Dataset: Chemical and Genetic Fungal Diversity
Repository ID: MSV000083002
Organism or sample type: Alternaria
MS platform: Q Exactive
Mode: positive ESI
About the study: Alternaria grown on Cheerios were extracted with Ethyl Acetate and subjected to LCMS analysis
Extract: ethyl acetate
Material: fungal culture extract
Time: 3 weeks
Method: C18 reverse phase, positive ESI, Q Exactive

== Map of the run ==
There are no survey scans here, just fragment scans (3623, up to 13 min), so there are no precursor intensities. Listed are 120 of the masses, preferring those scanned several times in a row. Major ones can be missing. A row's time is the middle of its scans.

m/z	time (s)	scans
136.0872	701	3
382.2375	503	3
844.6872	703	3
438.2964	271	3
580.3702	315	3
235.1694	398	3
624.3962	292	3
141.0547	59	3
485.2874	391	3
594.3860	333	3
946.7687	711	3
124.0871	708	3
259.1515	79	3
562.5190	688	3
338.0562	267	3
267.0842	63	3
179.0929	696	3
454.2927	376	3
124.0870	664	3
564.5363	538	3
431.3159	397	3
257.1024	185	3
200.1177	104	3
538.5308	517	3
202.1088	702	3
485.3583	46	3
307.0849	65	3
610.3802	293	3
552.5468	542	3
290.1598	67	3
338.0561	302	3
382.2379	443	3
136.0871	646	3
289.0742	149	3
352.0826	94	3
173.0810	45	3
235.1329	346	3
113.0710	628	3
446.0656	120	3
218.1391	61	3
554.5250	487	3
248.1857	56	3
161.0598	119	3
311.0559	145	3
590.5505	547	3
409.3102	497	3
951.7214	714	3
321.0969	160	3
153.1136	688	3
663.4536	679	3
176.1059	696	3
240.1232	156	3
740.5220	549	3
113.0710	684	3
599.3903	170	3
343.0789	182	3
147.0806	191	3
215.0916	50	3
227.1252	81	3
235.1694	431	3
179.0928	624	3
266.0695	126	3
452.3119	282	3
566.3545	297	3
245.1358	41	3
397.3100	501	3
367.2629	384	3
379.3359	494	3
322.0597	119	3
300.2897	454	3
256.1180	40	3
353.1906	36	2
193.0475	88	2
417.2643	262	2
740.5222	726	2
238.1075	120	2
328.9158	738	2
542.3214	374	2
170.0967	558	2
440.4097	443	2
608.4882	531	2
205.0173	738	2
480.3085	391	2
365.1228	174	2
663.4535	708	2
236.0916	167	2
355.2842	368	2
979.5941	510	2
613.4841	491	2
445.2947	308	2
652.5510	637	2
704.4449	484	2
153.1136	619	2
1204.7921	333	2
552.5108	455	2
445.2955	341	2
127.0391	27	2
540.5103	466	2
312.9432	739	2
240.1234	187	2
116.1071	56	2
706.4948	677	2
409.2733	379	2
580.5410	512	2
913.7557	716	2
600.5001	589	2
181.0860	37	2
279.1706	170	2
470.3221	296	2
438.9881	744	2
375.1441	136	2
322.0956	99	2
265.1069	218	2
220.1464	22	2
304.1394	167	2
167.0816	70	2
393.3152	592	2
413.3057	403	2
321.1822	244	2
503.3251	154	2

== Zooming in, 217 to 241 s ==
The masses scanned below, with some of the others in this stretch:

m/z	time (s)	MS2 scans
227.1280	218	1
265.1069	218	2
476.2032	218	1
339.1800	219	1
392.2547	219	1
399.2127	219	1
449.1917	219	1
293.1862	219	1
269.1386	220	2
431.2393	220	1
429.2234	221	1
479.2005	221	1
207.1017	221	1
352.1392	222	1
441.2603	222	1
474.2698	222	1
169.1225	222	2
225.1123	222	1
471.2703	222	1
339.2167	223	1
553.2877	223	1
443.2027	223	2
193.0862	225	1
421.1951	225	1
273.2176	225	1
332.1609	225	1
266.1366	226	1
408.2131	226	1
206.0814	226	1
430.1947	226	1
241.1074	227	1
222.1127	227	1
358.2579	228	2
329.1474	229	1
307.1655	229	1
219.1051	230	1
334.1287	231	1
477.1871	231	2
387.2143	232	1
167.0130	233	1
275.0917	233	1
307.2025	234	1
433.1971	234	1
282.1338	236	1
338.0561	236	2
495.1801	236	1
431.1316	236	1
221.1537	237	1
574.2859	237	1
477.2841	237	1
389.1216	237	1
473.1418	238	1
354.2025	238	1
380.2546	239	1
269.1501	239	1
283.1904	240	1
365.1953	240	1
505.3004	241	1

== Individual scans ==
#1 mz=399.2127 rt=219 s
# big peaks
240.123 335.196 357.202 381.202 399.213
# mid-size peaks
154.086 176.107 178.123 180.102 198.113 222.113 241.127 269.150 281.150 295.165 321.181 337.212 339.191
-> C19H31N2O7+; most likely C19H30N2O7 as [M+H]+. No structure assigned.
Annotated peaks:
  399.213 = C19H31N2O7+ precursor
  381.202 = C19H29N2O6+ (loss of H2O)
  357.202 = C17H29N2O6+ (loss of C2H2O)
  339.191 = C17H27N2O5+ (loss of C2H4O2)
  337.212 = C18H29N2O4+ (loss of CH2O3)
  335.196 = C18H27N2O4+ (loss of CH2O2 + H2O)
  321.181 = C17H25N2O4+ (loss of C2H6O3)
  295.165 = C15H23N2O4+ (loss of C4H8O3)
  281.150 = C14H21N2O4+ (loss of C5H10O3)
  269.150 = C13H21N2O4+ (loss of C6H10O3)
  240.123 = C12H18NO4+ (loss of C7H13NO3)
  222.113 = C12H16NO3+ (loss of C7H15NO4)
  198.113 = C10H16NO3+
  180.102 = C10H14NO2+
  178.123 = C11H16NO+
  176.107 = C11H14NO+
  154.086 = C8H12NO2+

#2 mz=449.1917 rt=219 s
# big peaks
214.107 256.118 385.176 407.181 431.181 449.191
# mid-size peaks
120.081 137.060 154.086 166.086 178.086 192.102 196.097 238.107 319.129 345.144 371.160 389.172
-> C22H29N2O8+; most likely C22H28N2O8 as [M+H]+. No structure assigned.
Annotated peaks:
  449.191 = C22H29N2O8+ precursor
  431.181 = C22H27N2O7+ (loss of H2O)
  407.181 = C20H27N2O7+ (loss of C2H2O)
  389.172 = C20H25N2O6+ (loss of C2H4O2)
  385.176 = C21H25N2O5+ (loss of CH2O2 + H2O)
  371.160 = C20H23N2O5+ (loss of C2H6O3)
  345.144 = C18H21N2O5+ (loss of C4H8O3)
  319.129 = C16H19N2O5+ (loss of C6H10O3)
  256.118 = C12H18NO5+ (loss of C10H11NO3)
  238.107 = C12H16NO4+
  214.107 = C10H16NO4+
  196.097 = C10H14NO3+
  192.102 = C11H14NO2+
  178.086 = C10H12NO2+
  166.086 = C9H12NO2+
  154.086 = C8H12NO2+
  137.060 = C8H9O2+
  120.081 = C8H10N+

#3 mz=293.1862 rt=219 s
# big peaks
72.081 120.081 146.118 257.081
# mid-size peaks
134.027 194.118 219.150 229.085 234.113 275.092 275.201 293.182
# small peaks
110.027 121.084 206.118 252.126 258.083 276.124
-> C16H25N2O3+; most likely C16H24N2O3 as [M+H]+. No structure assigned. Likely class: Carboxylic acids and derivatives.
Annotated peaks:
  234.113 = C13H16NO3+ (loss of C3H9N)
  219.150 = C13H19N2O+ (loss of C3H6O2)
  206.118 = C12H16NO2+ (loss of C4H9NO)
  194.118 = C11H16NO2+ (loss of C5H9NO)
  146.118 = C7H16NO2+ (loss of C9H9NO)
  120.081 = C8H10N+ (loss of C8H15NO3)
  72.081 = C4H10N+
Chance of each structure for C16H24N2O3 [M+H]+:
  CCOC(=O)C(Cc1ccccc1)NC(=O)C(N)C(C)C, p=0.15
  none of these, p=0.85

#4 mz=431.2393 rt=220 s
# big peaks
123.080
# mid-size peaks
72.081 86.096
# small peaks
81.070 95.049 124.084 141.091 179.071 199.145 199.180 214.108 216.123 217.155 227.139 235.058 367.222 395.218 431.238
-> Best ion formula, uncertain: C23H36NaO6+. This ion alone may not settle the call.
Annotated peaks:
  431.238 = C23H36NaO6+ precursor
  123.080 = C8H11O+

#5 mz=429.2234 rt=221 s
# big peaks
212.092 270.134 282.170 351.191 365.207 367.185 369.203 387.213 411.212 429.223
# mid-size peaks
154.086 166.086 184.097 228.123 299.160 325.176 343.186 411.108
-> Best ion formula, uncertain: C20H33N2O8+.
Annotated peaks:
  429.223 = C20H33N2O8+ precursor
  411.212 = C20H31N2O7+ (loss of H2O)
  387.213 = C18H31N2O7+ (loss of C2H2O)
  369.203 = C18H29N2O6+ (loss of C2H4O2)
  365.207 = C19H29N2O5+ (loss of CH2O2 + H2O)
  351.191 = C18H27N2O5+ (loss of C2H6O3)
  343.186 = C16H27N2O6+ (loss of C4H6O2)
  325.176 = C16H25N2O5+ (loss of C4H8O3)
  299.160 = C14H23N2O5+ (loss of C6H10O3)
  282.170 = C15H24NO4+ (loss of C5H9NO4)
  270.134 = C13H20NO5+ (loss of C7H13NO3)
  228.123 = C11H18NO4+
  212.092 = C10H14NO4+
  184.097 = C9H14NO3+
  166.086 = C9H12NO2+
  154.086 = C8H12NO2+

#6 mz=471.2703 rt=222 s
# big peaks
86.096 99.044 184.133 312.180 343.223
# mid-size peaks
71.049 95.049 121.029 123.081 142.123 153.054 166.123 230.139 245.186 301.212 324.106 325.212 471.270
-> Neutral losses: C6H10O4 to 325.212. Candidate ion formulas, none certain: C23H39N2O8+ 0.59. If C23H39N2O8+: peaks explained: 343.223 C17H31N2O5+, 325.212 C17H29N2O4+, 312.180 C16H26NO5+, 301.212 C15H29N2O4+, 245.186 C12H25N2O3+, 230.139 C11H20NO4+, 184.133 C10H18NO2+, 166.123 C10H16NO+, 153.054 C8H9O3+, 142.123 C8H16NO+, 123.081 C8H11O+, 121.029 C7H5O2+, 99.044 C5H7O2+, 95.049 C6H7O+, 86.096 C5H12N+, 71.049 C4H7O+. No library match.

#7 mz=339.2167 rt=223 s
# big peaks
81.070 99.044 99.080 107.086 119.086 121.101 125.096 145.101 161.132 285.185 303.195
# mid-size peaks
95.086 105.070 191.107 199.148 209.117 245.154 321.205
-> Composition C19H31O5+; not identified further.
Annotated peaks:
  321.205 = C19H29O4+ (loss of H2O)
  303.195 = C19H27O3+ (loss of 2 H2O)
  285.185 = C19H25O2+ (loss of 3 H2O)
  245.154 = C16H21O2+
  209.117 = C12H17O3+ (loss of C7H14O2)
  191.107 = C12H15O2+ (loss of C7H16O3)
  161.132 = C12H17+ (loss of C7H14O5)
  145.101 = C11H13+ (loss of C8H18O5)
  125.096 = C8H13O+
  119.086 = C9H11+
  107.086 = C8H11+
  105.070 = C8H9+
  99.080 = C6H11O+
  99.044 = C5H7O2+
  95.086 = C7H11+
  81.070 = C6H9+

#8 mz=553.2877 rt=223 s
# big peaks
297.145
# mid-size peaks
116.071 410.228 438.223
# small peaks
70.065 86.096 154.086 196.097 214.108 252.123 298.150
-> By mass alone: 116.071 C5H10NO2+. Candidate ion formulas, none certain: C26H41N4O9+ 0.25. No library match.

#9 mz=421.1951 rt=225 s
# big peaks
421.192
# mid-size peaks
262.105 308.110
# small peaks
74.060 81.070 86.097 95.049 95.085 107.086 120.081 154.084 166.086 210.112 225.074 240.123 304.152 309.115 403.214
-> C19H30N2NaO7+; most likely C19H30N2O7 as [M+Na]+. No structure assigned. This ion alone may not settle the call.
Annotated peaks:
  421.192 = C19H30N2NaO7+ precursor
  308.110 = C13H19NNaO6+ (loss of C6H11NO)
  304.152 = C15H23NNaO4+ (loss of C4H7NO3)
  262.105 = C12H17NNaO4+ (loss of C7H13NO3)
  240.123 = C12H18NO4+ (loss of C7H12NNaO3)
  225.074 = C9H14NaO5+ (loss of C10H16N2O2)
  210.112 = C11H16NO3+
  166.086 = C9H12NO2+
  154.084 = C6H13NNaO2+
  120.081 = C8H10N+
  107.086 = C8H11+
  95.085 = C7H11+
  95.049 = C6H7O+
  86.097 = C5H12N+
  81.070 = C6H9+
  74.060 = C3H8NO+

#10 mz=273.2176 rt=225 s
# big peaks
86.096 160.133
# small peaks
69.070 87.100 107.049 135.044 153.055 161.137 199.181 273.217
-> C14H29N2O3+; most likely C14H28N2O3 as [M+H]+. No structure assigned.
Annotated peaks:
  273.217 = C14H29N2O3+ precursor
  199.181 = C11H23N2O+ (loss of C3H6O2)
  160.133 = C8H18NO2+ (loss of C6H11NO)
  135.044 = C8H7O2+
  86.096 = C5H12N+ (loss of C9H17NO3)

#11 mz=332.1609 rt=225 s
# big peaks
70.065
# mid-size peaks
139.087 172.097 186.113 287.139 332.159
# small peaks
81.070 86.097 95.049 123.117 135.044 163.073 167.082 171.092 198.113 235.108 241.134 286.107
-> C17H22N3O4+; most likely C17H21N3O4 as [M+H]+. No structure assigned.
Annotated peaks:
  332.159 = C17H22N3O4+ precursor
  287.139 = C16H19N2O3+ (loss of CH3NO)
  198.113 = C10H16NO3+ (loss of C7H6N2O)
  186.113 = C9H16NO3+ (loss of C8H6N2O)
  172.097 = C8H14NO3+ (loss of C9H8N2O)
  167.082 = C8H11N2O2+ (loss of C9H11NO2)
  139.087 = C7H11N2O+ (loss of C10H11NO3)
  81.070 = C6H9+
  70.065 = C4H8N+
Chance of each structure for C17H21N3O4 [M+H]+:
  C=C(NC(=O)C1CCCN1)C(=O)NC(Cc1ccccc1)C(=O)O (in silico), p=0.11
  none of these, p=0.89

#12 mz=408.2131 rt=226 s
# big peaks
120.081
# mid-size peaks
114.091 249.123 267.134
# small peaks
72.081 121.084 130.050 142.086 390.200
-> C20H30N3O6+; most likely C20H29N3O6 as [M+H]+. No structure assigned.
Annotated peaks:
  267.134 = C13H19N2O4+ (loss of C7H11NO2)
  249.123 = C13H17N2O3+ (loss of C7H13NO3)
  120.081 = C8H10N+
  114.091 = C6H12NO+
  72.081 = C4H10N+
Chance of each structure for C20H29N3O6 [M+H]+:
  CC(=O)NC(C(=O)NC(Cc1ccccc1)C(=O)NC(C(=O)O)C(C)O)C(C)C (in silico), p=0.15
  none of these, p=0.85

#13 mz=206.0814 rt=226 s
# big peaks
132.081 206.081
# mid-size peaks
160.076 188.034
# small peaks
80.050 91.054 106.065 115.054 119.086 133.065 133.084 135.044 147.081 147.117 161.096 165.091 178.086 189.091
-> Composition C11H12NO3+; not identified further.
Annotated peaks:
  206.081 = C11H12NO3+ precursor
  178.086 = C10H12NO2+ (loss of CO)
  160.076 = C10H10NO+ (loss of CH2O2)
  147.081 = C10H11O+ (loss of CHNO2)
  135.044 = C8H7O2+ (loss of C3H5NO)
  132.081 = C9H10N+ (loss of C2H2O3)
  106.065 = C7H8N+ (loss of C4H4O3)
  80.050 = C5H6N+ (loss of C6H6O3)

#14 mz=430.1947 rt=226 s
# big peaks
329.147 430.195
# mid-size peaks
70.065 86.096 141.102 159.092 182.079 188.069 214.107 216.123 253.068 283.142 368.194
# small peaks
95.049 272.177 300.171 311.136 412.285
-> Appears at about the same time as scan 12, and together they fit one molecule, C20H29N3O6, as [M+H]+ there and [M+Na]+ here. So this ion is probably C20H29N3NaO6+.
Annotated peaks:
  430.195 = C20H29N3NaO6+ precursor
  368.194 = C19H27N3NaO3+ (loss of CH2O3)
  329.147 = C16H22N2NaO4+ (loss of C4H7NO2)
  311.136 = C16H20N2NaO3+ (loss of C4H9NO3)
  300.171 = C17H22N3O2+ (loss of C3H7NaO4)
  283.142 = C15H20N2NaO2+ (loss of C5H9NO4)
  272.177 = C16H22N3O+ (loss of C4H7NaO5)
  253.068 = C10H14NaO6+ (loss of C10H15N3)
  216.123 = C10H18NO4+
  214.107 = C10H16NO4+
  188.069 = C9H11NNaO2+
  182.079 = C7H13NNaO3+
  159.092 = C10H11N2+
  141.102 = C7H13N2O+
  95.049 = C6H7O+
  86.096 = C5H12N+
  70.065 = C4H8N+

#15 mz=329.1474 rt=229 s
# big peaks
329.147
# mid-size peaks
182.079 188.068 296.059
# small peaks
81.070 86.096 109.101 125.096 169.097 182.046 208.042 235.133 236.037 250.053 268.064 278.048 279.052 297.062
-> C16H22N2NaO4+; most likely C16H22N2O4 as [M+Na]+. No structure assigned. Likely class: Carboxylic acids and derivatives.
Annotated peaks:
  329.147 = C16H22N2NaO4+ precursor
  235.133 = C14H19O3+ (loss of C2H3N2NaO)
  188.068 = C9H11NNaO2+ (loss of C7H11NO2)
  182.079 = C7H13NNaO3+ (loss of C9H9NO)
  169.097 = C8H13N2O2+ (loss of C8H9NaO2)
  125.096 = C8H13O+
  109.101 = C8H13+
  86.096 = C5H12N+
  81.070 = C6H9+

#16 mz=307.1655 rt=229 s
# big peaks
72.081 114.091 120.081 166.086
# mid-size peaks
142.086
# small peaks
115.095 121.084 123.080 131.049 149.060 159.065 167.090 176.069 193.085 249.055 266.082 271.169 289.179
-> Appears at about the same time as scan 15, and the two masses fit one molecule, C16H22N2O4, as [M+Na]+ there and [M+H]+ here. [M+H]+ of C16H22N2O4; a weak lead is Acetyl-valyl-phenylalanine, CC(=O)NC(C(=O)NC(Cc1ccccc1)C(=O)O)C(C)C or something close to it. Likely class: Carboxylic acids and derivatives.
Annotated peaks:
  193.085 = C11H13O3+ (loss of C5H10N2O)
  166.086 = C9H12NO2+ (loss of C7H11NO2)
  159.065 = C7H11O4+ (loss of C9H12N2)
  142.086 = C7H12NO2+ (loss of C9H11NO2)
  123.080 = C8H11O+ (loss of C8H12N2O3)
  120.081 = C8H10N+ (loss of C8H13NO4)
  114.091 = C6H12NO+ (loss of C10H11NO3)
  72.081 = C4H10N+

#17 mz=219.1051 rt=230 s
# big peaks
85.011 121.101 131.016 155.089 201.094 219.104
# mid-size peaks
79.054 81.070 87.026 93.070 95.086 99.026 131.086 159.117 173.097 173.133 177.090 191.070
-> Composition C10H19O3S+; not identified further.
Annotated peaks:
  219.104 = C10H19O3S+ precursor
  201.094 = C10H17O2S+ (loss of H2O)
  155.089 = C9H15S+ (loss of CH2O2 + H2O)
  131.086 = C10H11+
  131.016 = C5H7O2S+ (loss of C5H12O)
  99.026 = C5H7S+ (loss of C5H12O3)
  95.086 = C7H11+ (loss of C3H8O3S)
  93.070 = C7H9+
  87.026 = C4H7S+ (loss of C6H12O3)
  85.011 = C4H5S+ (loss of C6H14O3)
  81.070 = C6H9+ (loss of C4H10O3S)
  79.054 = C6H7+

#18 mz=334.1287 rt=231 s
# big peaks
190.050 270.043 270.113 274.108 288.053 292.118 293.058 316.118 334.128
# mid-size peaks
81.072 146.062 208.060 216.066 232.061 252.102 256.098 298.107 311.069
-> C17H20NO6+; most likely C17H19NO6 as [M+H]+. No structure assigned.
Annotated peaks:
  334.128 = C17H20NO6+ precursor
  316.118 = C17H18NO5+ (loss of H2O)
  298.107 = C17H16NO4+ (loss of 2 H2O)
  292.118 = C15H18NO5+ (loss of C2H2O)
  274.108 = C15H16NO4+ (loss of C2H4O2)
  270.113 = C16H16NO3+ (loss of CH2O2 + H2O)
  252.102 = C16H14NO2+
  232.061 = C12H10NO4+ (loss of C5H10O2)
  216.066 = C12H10NO3+ (loss of C5H10O3)
  208.060 = C10H10NO4+ (loss of C7H10O2)
  190.050 = C10H8NO3+ (loss of C7H12O3)

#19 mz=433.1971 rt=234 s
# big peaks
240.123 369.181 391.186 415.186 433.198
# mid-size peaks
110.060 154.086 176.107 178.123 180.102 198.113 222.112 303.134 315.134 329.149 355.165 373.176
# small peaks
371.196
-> C22H29N2O7+; most likely C22H28N2O7 as [M+H]+. No structure assigned.
Annotated peaks:
  433.198 = C22H29N2O7+ precursor
  415.186 = C22H27N2O6+ (loss of H2O)
  391.186 = C20H27N2O6+ (loss of C2H2O)
  373.176 = C20H25N2O5+ (loss of C2H4O2)
  371.196 = C21H27N2O4+ (loss of CH2O3)
  369.181 = C21H25N2O4+ (loss of CH2O2 + H2O)
  355.165 = C20H23N2O4+ (loss of C2H6O3)
  329.149 = C18H21N2O4+ (loss of C4H8O3)
  315.134 = C17H19N2O4+ (loss of C5H10O3)
  303.134 = C16H19N2O4+ (loss of C6H10O3)
  240.123 = C12H18NO4+ (loss of C10H11NO3)
  222.112 = C12H16NO3+
  198.113 = C10H16NO3+
  180.102 = C10H14NO2+
  178.123 = C11H16NO+
  176.107 = C11H14NO+
  154.086 = C8H12NO2+
  110.060 = C6H8NO+

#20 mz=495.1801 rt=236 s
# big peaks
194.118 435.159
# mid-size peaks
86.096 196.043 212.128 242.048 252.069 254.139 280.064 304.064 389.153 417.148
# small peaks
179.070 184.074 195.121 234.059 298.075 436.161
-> Neutral losses: C2H4O2 to 435.159. By mass alone: 86.096 C5H12N+. Candidate ion formulas, none certain: C23H31N2O8S+ 0.47. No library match.

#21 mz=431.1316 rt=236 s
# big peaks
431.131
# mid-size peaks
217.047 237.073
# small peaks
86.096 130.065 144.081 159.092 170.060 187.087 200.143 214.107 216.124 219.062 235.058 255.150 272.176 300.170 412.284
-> By mass alone: 159.092 C10H11N2+, 144.081 C10H10N+, 130.065 C9H8N+, 86.096 C5H12N+. No formula scored well. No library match.

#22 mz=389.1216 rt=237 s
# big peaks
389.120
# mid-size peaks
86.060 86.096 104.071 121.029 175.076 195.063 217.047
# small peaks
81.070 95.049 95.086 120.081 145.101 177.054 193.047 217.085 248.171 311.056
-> The ion at 195.063 would be the monomer if this is a proton-bound dimer. By mass alone: 145.101 C11H13+, 120.081 C8H10N+, 104.071 C4H10NO2+, 95.086 C7H11+, 95.049 C6H7O+, 86.096 C5H12N+, 86.060 C4H8NO+, 81.070 C6H9+. No formula scored well. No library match.

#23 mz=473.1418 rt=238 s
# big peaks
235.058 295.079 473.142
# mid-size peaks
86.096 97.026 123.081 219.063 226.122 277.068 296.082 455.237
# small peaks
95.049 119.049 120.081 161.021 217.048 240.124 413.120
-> By mass alone: 123.081 C8H11O+, 120.081 C8H10N+, 95.049 C6H7O+, 86.096 C5H12N+. No formula scored well. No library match.

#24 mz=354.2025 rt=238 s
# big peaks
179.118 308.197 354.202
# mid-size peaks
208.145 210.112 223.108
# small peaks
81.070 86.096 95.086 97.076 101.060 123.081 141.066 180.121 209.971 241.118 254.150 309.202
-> C17H28N3O5+ fits the precursor's mass; [M+H]+ of C17H27N3O5. Structure not assigned.
Annotated peaks:
  354.202 = C17H28N3O5+ precursor
  308.197 = C16H26N3O3+ (loss of CH2O2)
  254.150 = C12H20N3O3+ (loss of C5H8O2)
  223.108 = C11H15N2O3+ (loss of C6H13NO2)
  210.112 = C11H16NO3+ (loss of C6H12N2O2)
  208.145 = C11H18N3O+ (loss of C6H10O4)
  179.118 = C10H15N2O+ (loss of C7H13NO4)
  141.066 = C6H9N2O2+
  123.081 = C8H11O+
  97.076 = C5H9N2+
  86.096 = C5H12N+
  81.070 = C6H9+

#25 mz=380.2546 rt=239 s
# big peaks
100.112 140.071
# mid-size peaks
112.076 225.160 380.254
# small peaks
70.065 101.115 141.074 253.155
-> Composition C20H34N3O4+; not identified further.
Annotated peaks:
  380.254 = C20H34N3O4+ precursor
  253.155 = C13H21N2O3+ (loss of C7H13NO)
  225.160 = C12H21N2O2+ (loss of C8H13NO2)
  140.071 = C7H10NO2+
  112.076 = C6H10NO+
  100.112 = C6H14N+
  70.065 = C4H8N+

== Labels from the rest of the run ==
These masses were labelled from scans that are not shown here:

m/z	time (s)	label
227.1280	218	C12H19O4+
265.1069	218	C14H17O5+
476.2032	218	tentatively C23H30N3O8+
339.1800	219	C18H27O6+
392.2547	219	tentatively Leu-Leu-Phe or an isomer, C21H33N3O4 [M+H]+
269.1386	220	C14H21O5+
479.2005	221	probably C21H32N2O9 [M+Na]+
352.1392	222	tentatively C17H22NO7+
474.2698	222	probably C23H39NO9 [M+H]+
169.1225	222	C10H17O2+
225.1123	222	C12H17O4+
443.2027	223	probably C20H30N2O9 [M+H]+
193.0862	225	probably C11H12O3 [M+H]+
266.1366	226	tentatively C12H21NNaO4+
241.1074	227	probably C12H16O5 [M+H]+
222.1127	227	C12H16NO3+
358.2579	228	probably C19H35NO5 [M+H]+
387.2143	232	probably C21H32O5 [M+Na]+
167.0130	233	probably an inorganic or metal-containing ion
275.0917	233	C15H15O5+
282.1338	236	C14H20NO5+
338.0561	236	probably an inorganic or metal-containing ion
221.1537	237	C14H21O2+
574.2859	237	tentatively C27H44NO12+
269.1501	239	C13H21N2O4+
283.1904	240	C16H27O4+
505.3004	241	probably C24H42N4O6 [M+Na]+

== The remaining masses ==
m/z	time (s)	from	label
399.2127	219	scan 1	probably C19H30N2O7 [M+H]+
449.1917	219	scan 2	probably C22H28N2O8 [M+H]+
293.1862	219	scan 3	probably C16H24N2O3 [M+H]+
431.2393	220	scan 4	tentatively C23H36NaO6+
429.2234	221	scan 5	tentatively C20H33N2O8+
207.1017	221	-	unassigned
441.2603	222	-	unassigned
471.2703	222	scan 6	unassigned
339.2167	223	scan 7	C19H31O5+
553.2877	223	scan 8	unassigned
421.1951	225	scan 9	probably C19H30N2O7 [M+Na]+
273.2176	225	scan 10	probably C14H28N2O3 [M+H]+
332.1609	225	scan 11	probably C17H21N3O4 [M+H]+
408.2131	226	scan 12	probably C20H29N3O6 [M+H]+
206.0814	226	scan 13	C11H12NO3+
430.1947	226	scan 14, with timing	probably [M+Na]+ of the molecule that gives 408.2131 (C20H29N3O6)
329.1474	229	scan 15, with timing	probably [M+Na]+ of the molecule that gives 307.1655 (tentatively Acetyl-valyl-phenylalanine or an isomer)
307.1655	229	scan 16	tentatively Acetyl-valyl-phenylalanine or an isomer, C16H22N2O4 [M+H]+
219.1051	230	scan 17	C10H19O3S+
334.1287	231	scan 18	probably C17H19NO6 [M+H]+
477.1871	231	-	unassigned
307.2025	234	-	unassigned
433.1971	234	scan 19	probably C22H28N2O7 [M+H]+
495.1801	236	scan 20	unassigned
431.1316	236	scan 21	unassigned
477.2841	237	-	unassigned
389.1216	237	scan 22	unassigned
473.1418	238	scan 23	unassigned
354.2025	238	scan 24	probably C17H27N3O5 [M+H]+
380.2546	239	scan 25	C20H34N3O4+
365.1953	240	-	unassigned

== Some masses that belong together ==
- At 226 s, 2 masses probably come from one molecule, C20H29N3O6: 408.2131 [M+H]+ and 430.1947 [M+Na]+.
- At 229 s, 2 masses probably come from one molecule, tentatively Acetyl-valyl-phenylalanine or an isomer (C16H22N2O4): 307.1655 [M+H]+ and 329.1474 [M+Na]+.